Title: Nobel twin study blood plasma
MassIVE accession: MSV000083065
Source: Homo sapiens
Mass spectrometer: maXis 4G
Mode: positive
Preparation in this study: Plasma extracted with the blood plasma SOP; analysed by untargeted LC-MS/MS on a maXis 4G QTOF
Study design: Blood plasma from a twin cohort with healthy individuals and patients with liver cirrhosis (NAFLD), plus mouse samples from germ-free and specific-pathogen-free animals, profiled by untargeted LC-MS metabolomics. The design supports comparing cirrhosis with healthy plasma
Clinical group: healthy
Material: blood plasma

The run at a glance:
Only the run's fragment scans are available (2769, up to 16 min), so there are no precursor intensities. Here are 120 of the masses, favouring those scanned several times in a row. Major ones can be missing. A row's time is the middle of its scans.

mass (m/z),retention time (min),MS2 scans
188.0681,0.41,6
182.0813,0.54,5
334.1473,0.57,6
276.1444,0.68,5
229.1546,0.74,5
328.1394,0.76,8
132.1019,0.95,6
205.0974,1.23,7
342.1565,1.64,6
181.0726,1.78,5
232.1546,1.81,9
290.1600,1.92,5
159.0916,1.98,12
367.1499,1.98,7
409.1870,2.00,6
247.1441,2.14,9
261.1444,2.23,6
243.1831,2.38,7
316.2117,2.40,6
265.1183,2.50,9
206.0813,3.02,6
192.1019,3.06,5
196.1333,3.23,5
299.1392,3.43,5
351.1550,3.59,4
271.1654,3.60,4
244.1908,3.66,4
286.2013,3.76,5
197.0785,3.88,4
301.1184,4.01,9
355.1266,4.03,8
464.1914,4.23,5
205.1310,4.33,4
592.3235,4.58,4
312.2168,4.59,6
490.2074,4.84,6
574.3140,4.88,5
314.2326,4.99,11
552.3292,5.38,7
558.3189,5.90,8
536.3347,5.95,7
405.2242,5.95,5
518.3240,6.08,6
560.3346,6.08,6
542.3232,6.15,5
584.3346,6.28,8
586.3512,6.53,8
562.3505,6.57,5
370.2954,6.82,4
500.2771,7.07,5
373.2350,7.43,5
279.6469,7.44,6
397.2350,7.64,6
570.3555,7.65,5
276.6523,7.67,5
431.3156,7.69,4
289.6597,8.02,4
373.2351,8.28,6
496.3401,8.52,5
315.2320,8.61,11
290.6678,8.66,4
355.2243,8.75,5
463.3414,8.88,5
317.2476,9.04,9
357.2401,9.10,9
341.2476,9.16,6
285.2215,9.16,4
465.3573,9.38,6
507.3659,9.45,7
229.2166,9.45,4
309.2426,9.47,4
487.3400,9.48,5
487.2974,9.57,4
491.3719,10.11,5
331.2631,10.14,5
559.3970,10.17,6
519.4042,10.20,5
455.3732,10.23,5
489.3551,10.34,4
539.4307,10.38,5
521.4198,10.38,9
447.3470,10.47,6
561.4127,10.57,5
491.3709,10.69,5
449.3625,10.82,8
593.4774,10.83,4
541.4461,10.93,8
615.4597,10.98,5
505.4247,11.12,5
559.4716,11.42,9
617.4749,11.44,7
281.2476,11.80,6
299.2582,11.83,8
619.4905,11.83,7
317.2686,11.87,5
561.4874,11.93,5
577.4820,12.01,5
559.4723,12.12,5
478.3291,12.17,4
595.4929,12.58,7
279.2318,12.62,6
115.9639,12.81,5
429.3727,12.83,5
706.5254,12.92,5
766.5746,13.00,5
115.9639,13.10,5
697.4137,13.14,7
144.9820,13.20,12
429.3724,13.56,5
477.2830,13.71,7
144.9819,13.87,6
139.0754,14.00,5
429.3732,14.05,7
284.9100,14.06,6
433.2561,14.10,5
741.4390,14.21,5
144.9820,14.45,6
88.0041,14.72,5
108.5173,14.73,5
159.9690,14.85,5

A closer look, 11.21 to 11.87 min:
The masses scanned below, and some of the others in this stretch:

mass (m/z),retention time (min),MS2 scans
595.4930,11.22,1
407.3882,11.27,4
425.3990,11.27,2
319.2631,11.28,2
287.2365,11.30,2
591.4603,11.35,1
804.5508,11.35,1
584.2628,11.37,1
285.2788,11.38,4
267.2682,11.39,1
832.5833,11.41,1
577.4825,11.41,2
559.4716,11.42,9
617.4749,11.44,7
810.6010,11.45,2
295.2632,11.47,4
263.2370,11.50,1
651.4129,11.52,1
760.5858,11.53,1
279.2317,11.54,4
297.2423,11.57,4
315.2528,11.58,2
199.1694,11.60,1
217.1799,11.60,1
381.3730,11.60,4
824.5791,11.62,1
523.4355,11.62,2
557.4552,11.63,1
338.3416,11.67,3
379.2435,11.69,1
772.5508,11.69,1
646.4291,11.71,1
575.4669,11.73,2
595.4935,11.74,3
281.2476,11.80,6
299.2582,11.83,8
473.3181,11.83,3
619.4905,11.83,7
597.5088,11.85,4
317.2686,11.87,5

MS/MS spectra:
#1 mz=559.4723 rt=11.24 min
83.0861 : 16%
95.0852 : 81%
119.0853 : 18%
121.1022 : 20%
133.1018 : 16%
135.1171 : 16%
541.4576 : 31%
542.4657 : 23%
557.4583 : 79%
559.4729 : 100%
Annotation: Best ion formula, uncertain: C36H63O4+.

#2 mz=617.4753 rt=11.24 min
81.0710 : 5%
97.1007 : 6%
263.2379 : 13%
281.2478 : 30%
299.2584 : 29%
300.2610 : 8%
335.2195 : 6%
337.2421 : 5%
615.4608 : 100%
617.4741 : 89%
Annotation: Best ion formula, uncertain: C36H66NaO6+. A better scan would help confirm this.

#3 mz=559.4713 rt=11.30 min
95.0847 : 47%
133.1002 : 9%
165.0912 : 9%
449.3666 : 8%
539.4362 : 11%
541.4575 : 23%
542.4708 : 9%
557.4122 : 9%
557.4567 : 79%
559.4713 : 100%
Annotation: Best ion formula, uncertain: C36H63O4+.

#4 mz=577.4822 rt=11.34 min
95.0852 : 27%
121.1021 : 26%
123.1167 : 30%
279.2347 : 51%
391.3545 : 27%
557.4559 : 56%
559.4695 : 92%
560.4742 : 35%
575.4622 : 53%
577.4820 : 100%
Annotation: Best ion formula, uncertain: C36H65O5+.

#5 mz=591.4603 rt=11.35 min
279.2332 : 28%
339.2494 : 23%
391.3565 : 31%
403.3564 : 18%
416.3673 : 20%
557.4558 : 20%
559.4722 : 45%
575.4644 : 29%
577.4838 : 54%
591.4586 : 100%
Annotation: Best ion formula, uncertain: C36H63O6+. Another ion of the same compound would help confirm this.

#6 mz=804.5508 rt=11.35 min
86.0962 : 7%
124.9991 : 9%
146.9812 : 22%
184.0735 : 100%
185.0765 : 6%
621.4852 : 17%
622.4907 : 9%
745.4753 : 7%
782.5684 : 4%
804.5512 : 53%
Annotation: Lipid PC 38:7 (C46H78NO8P, [M+H]+); chains and positions are not fixed. Estimated probability 0.94.
Peak formulas, by exact mass: 86.0962 C5H12N+; 124.9991 C2H6O4P+; 184.0735 C5H15NO4P+; 804.5512 C46H79NO8P+ (precursor)

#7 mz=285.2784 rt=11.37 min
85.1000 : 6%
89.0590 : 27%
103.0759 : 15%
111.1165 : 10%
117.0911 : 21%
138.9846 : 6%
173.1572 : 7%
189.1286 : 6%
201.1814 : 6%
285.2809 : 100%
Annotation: Small ions: 117.0911 C6H13O2+, 111.1165 C8H15+, 103.0759 C5H11O2+, 89.0590 C4H9O2+. Often a marker: 89.0590 (polyethylene glycol unit); isomers are possible.

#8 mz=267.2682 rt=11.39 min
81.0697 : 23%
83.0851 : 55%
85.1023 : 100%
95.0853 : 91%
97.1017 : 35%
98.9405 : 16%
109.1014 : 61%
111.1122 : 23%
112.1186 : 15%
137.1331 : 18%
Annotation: The ion is C18H35O+. Estimated probability 1.00.
Chance of each structure for C18H36O2 [M+H-H2O]+: stearic acid, CCCCCCCCCCCCCCCCCC(=O)O (10%); none of these (90%)
Peak formulas, by exact mass: 81.0697 C6H9+; 83.0851 C6H11+; 95.0853 C7H11+; 97.1017 C7H13+; 109.1014 C8H13+; 137.1331 C10H17+

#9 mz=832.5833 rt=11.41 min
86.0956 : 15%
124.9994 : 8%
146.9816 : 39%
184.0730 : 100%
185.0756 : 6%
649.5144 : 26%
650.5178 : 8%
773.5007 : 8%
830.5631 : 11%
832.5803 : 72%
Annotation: Best ion formula, uncertain: C46H84NNaO8P+. Estimated probability 0.61. Likely class: Glycerophospholipids.
Peak formulas, by exact mass: 86.0956 C5H12N+; 146.9816 C2H5NaO4P+; 832.5803 C46H84NNaO8P+ (precursor)

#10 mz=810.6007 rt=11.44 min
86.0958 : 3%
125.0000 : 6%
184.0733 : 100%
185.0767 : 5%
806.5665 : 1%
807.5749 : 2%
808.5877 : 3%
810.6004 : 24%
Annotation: phosphatidylcholine; PC 38:4; C46H84NO8P; [M+H]+. Sum composition; the individual chains are not resolved.
Peak formulas, by exact mass: 125.0000 C2H6O4P+; 184.0733 C5H15NO4P+; 810.6004 C46H85NO8P+ (precursor)

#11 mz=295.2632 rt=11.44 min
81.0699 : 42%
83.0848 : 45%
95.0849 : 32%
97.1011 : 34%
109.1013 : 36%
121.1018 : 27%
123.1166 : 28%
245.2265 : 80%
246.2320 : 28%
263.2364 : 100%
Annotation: C19H35O2+; most likely C19H34O2 as [M+H]+. No structure assigned. Estimated probability 0.83. Likely class: Fatty Acyls.
Peak formulas, by exact mass: 81.0699 C6H9+; 83.0848 C6H11+; 95.0849 C7H11+; 97.1011 C7H13+; 109.1013 C8H13+; 121.1018 C9H13+; 123.1166 C9H15+; 245.2265 C18H29+; 263.2364 C18H31O+

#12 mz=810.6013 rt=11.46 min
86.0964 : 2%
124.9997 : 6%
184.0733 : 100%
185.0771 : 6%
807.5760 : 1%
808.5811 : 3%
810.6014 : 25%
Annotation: Fragments are those of a phosphatidylcholine. Mass fits PC 38:4, C46H84NO8P, as [M+H]+. Only the total of carbons and double bonds is known.
Peak formulas, by exact mass: 124.9997 C2H6O4P+; 184.0733 C5H15NO4P+; 810.6014 C46H85NO8P+ (precursor)

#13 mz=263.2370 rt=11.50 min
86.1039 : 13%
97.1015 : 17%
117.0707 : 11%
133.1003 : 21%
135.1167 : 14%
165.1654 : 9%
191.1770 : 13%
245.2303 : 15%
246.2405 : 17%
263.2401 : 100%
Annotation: Small ions: 135.1167 C10H15+, 97.1015 C7H13+.

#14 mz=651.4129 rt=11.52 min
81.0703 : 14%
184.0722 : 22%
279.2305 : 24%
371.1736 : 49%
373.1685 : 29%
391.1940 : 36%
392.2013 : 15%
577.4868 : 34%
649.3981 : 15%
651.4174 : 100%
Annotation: Small ions: 81.0703 C6H9+.

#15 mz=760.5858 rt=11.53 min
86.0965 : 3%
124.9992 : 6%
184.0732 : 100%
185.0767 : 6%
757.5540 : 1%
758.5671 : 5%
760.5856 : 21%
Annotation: PC 34:1, C42H82NO8P, [M+H]+; phosphatidylcholine by its class-specific fragments.
Peak formulas, by exact mass: 124.9992 C2H6O4P+; 184.0732 C5H15NO4P+; 760.5856 C42H83NO8P+ (precursor)

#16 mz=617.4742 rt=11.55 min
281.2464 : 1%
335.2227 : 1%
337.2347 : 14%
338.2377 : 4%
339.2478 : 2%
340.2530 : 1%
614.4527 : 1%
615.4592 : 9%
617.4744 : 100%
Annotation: Best ion formula, uncertain: C36H66NaO6+.

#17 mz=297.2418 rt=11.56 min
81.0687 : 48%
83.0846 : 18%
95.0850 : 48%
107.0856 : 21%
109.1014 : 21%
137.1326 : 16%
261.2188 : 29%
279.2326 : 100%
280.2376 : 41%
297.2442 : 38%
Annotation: The ion is C18H33O3+. A better scan would help confirm this. Estimated probability 0.98.
Peak formulas, by exact mass: 83.0846 C6H11+; 95.0850 C7H11+; 107.0856 C8H11+; 109.1014 C8H13+; 137.1326 C10H17+; 279.2326 C18H31O2+; 297.2442 C18H33O3+ (precursor)

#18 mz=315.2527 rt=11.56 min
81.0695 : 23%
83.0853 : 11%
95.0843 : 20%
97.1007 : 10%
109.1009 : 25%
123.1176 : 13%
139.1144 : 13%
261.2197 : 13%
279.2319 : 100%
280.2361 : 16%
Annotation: C18H35O4+; most likely C18H34O4 as [M+H]+. No structure assigned. Estimated probability 0.78.
Chance of each structure for C18H34O4 [M+H]+: 18-hydroxy-(9,10)-epoxy-octadecanoate, O=C(O)CCCCCCCC1OC1CCCCCCCCO (10%); none of these (90%)
Peak formulas, by exact mass: 81.0695 C6H9+; 83.0853 C6H11+; 97.1007 C7H13+; 109.1009 C8H13+; 123.1176 C9H15+; 279.2319 C18H31O2+

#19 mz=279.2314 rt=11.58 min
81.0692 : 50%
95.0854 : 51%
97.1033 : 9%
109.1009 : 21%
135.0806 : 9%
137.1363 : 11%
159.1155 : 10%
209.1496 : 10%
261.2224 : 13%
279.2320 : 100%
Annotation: Appears at about the same time as scan 18, and the two masses fit one molecule, C18H34O4, as [M+H]+ there and [M+H-2H2O]+ here. The ion is then C18H31O2+.
Peak formulas, by exact mass: 81.0692 C6H9+; 95.0854 C7H11+; 109.1009 C8H13+; 135.0806 C9H11O+; 279.2320 C18H31O2+ (precursor)

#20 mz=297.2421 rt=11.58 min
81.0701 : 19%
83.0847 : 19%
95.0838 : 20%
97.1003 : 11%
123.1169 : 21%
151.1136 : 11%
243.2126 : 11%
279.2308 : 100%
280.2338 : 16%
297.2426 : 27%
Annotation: Elutes with scan 18, and together they fit one molecule, C18H34O4, as [M+H]+ there and [M+H-H2O]+ here. So this ion is probably C18H33O3+.
Peak formulas, by exact mass: 81.0701 C6H9+; 83.0847 C6H11+; 97.1003 C7H13+; 123.1169 C9H15+; 279.2308 C18H31O2+; 297.2426 C18H33O3+ (precursor)

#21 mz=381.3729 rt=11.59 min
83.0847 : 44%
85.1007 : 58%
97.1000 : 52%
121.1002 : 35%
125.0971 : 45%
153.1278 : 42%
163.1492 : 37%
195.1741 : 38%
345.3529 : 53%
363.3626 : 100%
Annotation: The ion is C25H49O2+. Estimated probability 0.99. Likely class: Fatty Acyls.
Peak formulas, by exact mass: 83.0847 C6H11+; 85.1007 C6H13+; 121.1002 C9H13+; 153.1278 C10H17O+; 195.1741 C13H23O+; 363.3626 C25H47O+

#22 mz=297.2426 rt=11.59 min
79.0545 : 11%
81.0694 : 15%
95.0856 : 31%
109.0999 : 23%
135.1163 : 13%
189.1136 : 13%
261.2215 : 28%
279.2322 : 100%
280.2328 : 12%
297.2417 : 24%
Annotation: Appears at about the same time as scan 18, and the two masses fit one molecule, C18H34O4, as [M+H]+ there and [M+H-H2O]+ here. That would make the ion C18H33O3+.
Peak formulas, by exact mass: 79.0545 C6H7+; 81.0694 C6H9+; 95.0856 C7H11+; 135.1163 C10H15+; 261.2215 C18H29O+; 279.2322 C18H31O2+; 297.2417 C18H33O3+ (precursor)

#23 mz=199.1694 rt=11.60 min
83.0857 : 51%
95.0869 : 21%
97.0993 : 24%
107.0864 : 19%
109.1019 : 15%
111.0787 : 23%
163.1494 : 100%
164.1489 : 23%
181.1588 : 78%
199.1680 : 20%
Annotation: The ion is C12H23O2+. A better scan would help confirm this.

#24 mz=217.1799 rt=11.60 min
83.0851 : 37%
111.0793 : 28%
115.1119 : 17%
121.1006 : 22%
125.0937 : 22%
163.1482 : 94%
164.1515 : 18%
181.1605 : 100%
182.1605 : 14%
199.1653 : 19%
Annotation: The ion is C12H25O3+. A better scan would help confirm this.

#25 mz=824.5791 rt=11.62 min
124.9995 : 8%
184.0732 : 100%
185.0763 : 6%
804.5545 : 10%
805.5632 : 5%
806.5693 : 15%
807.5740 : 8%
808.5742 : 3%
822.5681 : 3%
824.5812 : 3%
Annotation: Likely the lipid PC 38:5;O (C46H82NO9P, [M+H]+). Estimated probability 0.89.
Peak formulas, by exact mass: 124.9995 C2H6O4P+; 184.0732 C5H15NO4P+; 806.5693 C46H81NO8P+; 824.5812 C46H83NO9P+ (precursor)

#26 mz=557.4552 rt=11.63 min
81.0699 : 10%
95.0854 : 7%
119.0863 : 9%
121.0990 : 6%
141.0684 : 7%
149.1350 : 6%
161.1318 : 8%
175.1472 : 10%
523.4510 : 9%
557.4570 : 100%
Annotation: Best ion formula, uncertain: C36H61O4+.

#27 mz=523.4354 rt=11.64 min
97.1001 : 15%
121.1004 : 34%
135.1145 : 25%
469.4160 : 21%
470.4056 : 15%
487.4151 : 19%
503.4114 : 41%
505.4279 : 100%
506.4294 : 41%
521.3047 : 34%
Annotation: Best ion formula, uncertain: C32H59O5+.

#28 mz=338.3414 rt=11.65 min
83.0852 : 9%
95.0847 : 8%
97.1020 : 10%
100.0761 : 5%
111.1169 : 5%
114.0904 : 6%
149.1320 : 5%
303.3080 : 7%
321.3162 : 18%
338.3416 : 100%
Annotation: The ion is C22H44NO+. Estimated probability 1.00. Likely class: Fatty Acyls.
Peak formulas, by exact mass: 83.0852 C6H11+; 95.0847 C7H11+; 97.1020 C7H13+; 100.0761 C5H10NO+; 111.1169 C8H15+; 114.0904 C6H12NO+; 149.1320 C11H17+; 338.3416 C22H44NO+ (precursor)

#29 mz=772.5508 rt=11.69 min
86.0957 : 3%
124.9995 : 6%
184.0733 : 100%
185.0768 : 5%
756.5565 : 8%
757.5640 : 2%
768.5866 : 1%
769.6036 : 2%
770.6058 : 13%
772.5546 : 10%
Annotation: Likely the lipid PC 34:3;O (C42H78NO9P, [M+H]+). Estimated probability 0.85.
Peak formulas, by exact mass: 124.9995 C2H6O4P+; 184.0733 C5H15NO4P+; 772.5546 C42H79NO9P+ (precursor)

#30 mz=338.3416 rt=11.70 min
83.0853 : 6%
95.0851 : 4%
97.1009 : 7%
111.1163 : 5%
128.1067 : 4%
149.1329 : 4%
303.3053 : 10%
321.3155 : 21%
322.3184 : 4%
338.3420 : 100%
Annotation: Lipid FA 22:1 amide (C22H43NO, [M+H]+), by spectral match. Double-bond position and branching are not determined. Compound class: fatty acid amide.
Peak formulas, by exact mass: 83.0853 C6H11+; 95.0851 C7H11+; 97.1009 C7H13+; 111.1163 C8H15+; 128.1067 C7H14NO+; 149.1329 C11H17+; 303.3053 C22H39+; 321.3155 C22H41O+; 338.3420 C22H44NO+ (precursor)

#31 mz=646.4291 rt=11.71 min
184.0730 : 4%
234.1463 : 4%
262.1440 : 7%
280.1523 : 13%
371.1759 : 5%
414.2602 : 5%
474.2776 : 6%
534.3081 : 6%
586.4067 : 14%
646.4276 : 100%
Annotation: Best ion formula, uncertain: C35H61NNaO8+.

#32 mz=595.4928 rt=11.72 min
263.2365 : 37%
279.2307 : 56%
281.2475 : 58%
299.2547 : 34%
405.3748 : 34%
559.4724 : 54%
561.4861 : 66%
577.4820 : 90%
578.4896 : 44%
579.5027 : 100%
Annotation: Best ion formula, uncertain: C36H67O6+. Estimated probability 0.81.
Peak formulas, by exact mass: 263.2365 C18H31O+; 279.2307 C18H31O2+; 281.2475 C18H33O2+; 559.4724 C36H63O4+; 577.4820 C36H65O5+; 578.4896 C36H66O5+•

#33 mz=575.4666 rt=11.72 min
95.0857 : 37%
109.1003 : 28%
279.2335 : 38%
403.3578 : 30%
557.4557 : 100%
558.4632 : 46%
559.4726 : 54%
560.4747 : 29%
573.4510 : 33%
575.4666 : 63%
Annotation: Best ion formula, uncertain: C36H63O5+. Estimated probability 0.73.
Peak formulas, by exact mass: 95.0857 C7H11+; 109.1003 C8H13+; 403.3578 C27H47O2+; 557.4557 C36H61O4+; 558.4632 C36H62O4+•; 575.4666 C36H63O5+ (precursor)

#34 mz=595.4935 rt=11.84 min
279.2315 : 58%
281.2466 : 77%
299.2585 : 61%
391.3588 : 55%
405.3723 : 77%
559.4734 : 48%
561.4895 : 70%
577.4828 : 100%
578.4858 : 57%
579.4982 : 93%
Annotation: The ion is C36H67O6+. Estimated probability 0.91.
Peak formulas, by exact mass: 279.2315 C18H31O2+; 281.2466 C18H33O2+; 299.2585 C18H35O3+; 405.3723 C27H49O2+; 559.4734 C36H63O4+; 577.4828 C36H65O5+

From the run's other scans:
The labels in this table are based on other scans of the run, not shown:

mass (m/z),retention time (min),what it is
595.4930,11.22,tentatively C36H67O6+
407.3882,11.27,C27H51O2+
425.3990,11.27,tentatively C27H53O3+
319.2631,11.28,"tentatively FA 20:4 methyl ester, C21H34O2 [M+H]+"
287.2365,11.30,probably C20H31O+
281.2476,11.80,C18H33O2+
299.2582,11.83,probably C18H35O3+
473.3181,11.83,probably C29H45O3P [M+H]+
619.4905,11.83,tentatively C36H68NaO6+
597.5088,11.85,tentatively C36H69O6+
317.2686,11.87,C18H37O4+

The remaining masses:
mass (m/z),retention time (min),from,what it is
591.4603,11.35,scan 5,tentatively C36H63O6+
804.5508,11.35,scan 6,"PC 38:7, C46H78NO8P [M+H]+"
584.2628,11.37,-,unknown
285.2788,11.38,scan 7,unknown
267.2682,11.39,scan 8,C18H35O+
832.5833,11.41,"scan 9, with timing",probably [M+Na]+ of the molecule that gives 810.6010 (PC 38:4)
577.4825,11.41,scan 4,tentatively C36H65O5+
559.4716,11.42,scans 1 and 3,tentatively C36H63O4+
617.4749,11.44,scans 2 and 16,tentatively C36H66NaO6+
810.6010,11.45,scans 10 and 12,"PC 38:4, C46H84NO8P [M+H]+"
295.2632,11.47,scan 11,probably C19H34O2 [M+H]+
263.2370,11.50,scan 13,unknown
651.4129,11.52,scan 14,unknown
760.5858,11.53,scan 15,"PC 34:1, C42H82NO8P [M+H]+"
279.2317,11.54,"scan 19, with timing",probably [M+H-2H2O]+ of the molecule that gives 315.2528 (C18H34O4)
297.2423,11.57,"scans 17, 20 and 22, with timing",probably [M+H-H2O]+ of the molecule that gives 315.2528 (C18H34O4)
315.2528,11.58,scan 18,probably C18H34O4 [M+H]+
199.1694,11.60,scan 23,probably C12H23O2+
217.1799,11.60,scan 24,probably C12H25O3+
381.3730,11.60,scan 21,C25H49O2+
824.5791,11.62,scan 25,"likely PC 38:5;O, C46H82NO9P [M+H]+"
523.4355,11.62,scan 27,tentatively C32H59O5+
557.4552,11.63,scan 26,tentatively C36H61O4+
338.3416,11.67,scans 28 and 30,"putatively FA 22:1 amide, C22H43NO [M+H]+, usually a lab contaminant"
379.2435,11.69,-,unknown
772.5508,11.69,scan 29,"likely PC 34:3;O, C42H78NO9P [M+H]+"
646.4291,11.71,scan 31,tentatively C35H61NNaO8+
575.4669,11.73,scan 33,tentatively C36H63O5+
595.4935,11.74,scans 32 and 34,tentatively C36H67O6+

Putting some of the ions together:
- At 11.45 min, 2 masses probably come from one molecule, PC 38:4 (C46H84NO8P): 810.6010 [M+H]+ and 832.5833 [M+Na]+.
- At 11.58 min, 3 masses probably come from one molecule, C18H34O4: 315.2528 [M+H]+, 297.2423 [M+H-H2O]+ and 279.2317 [M+H-2H2O]+.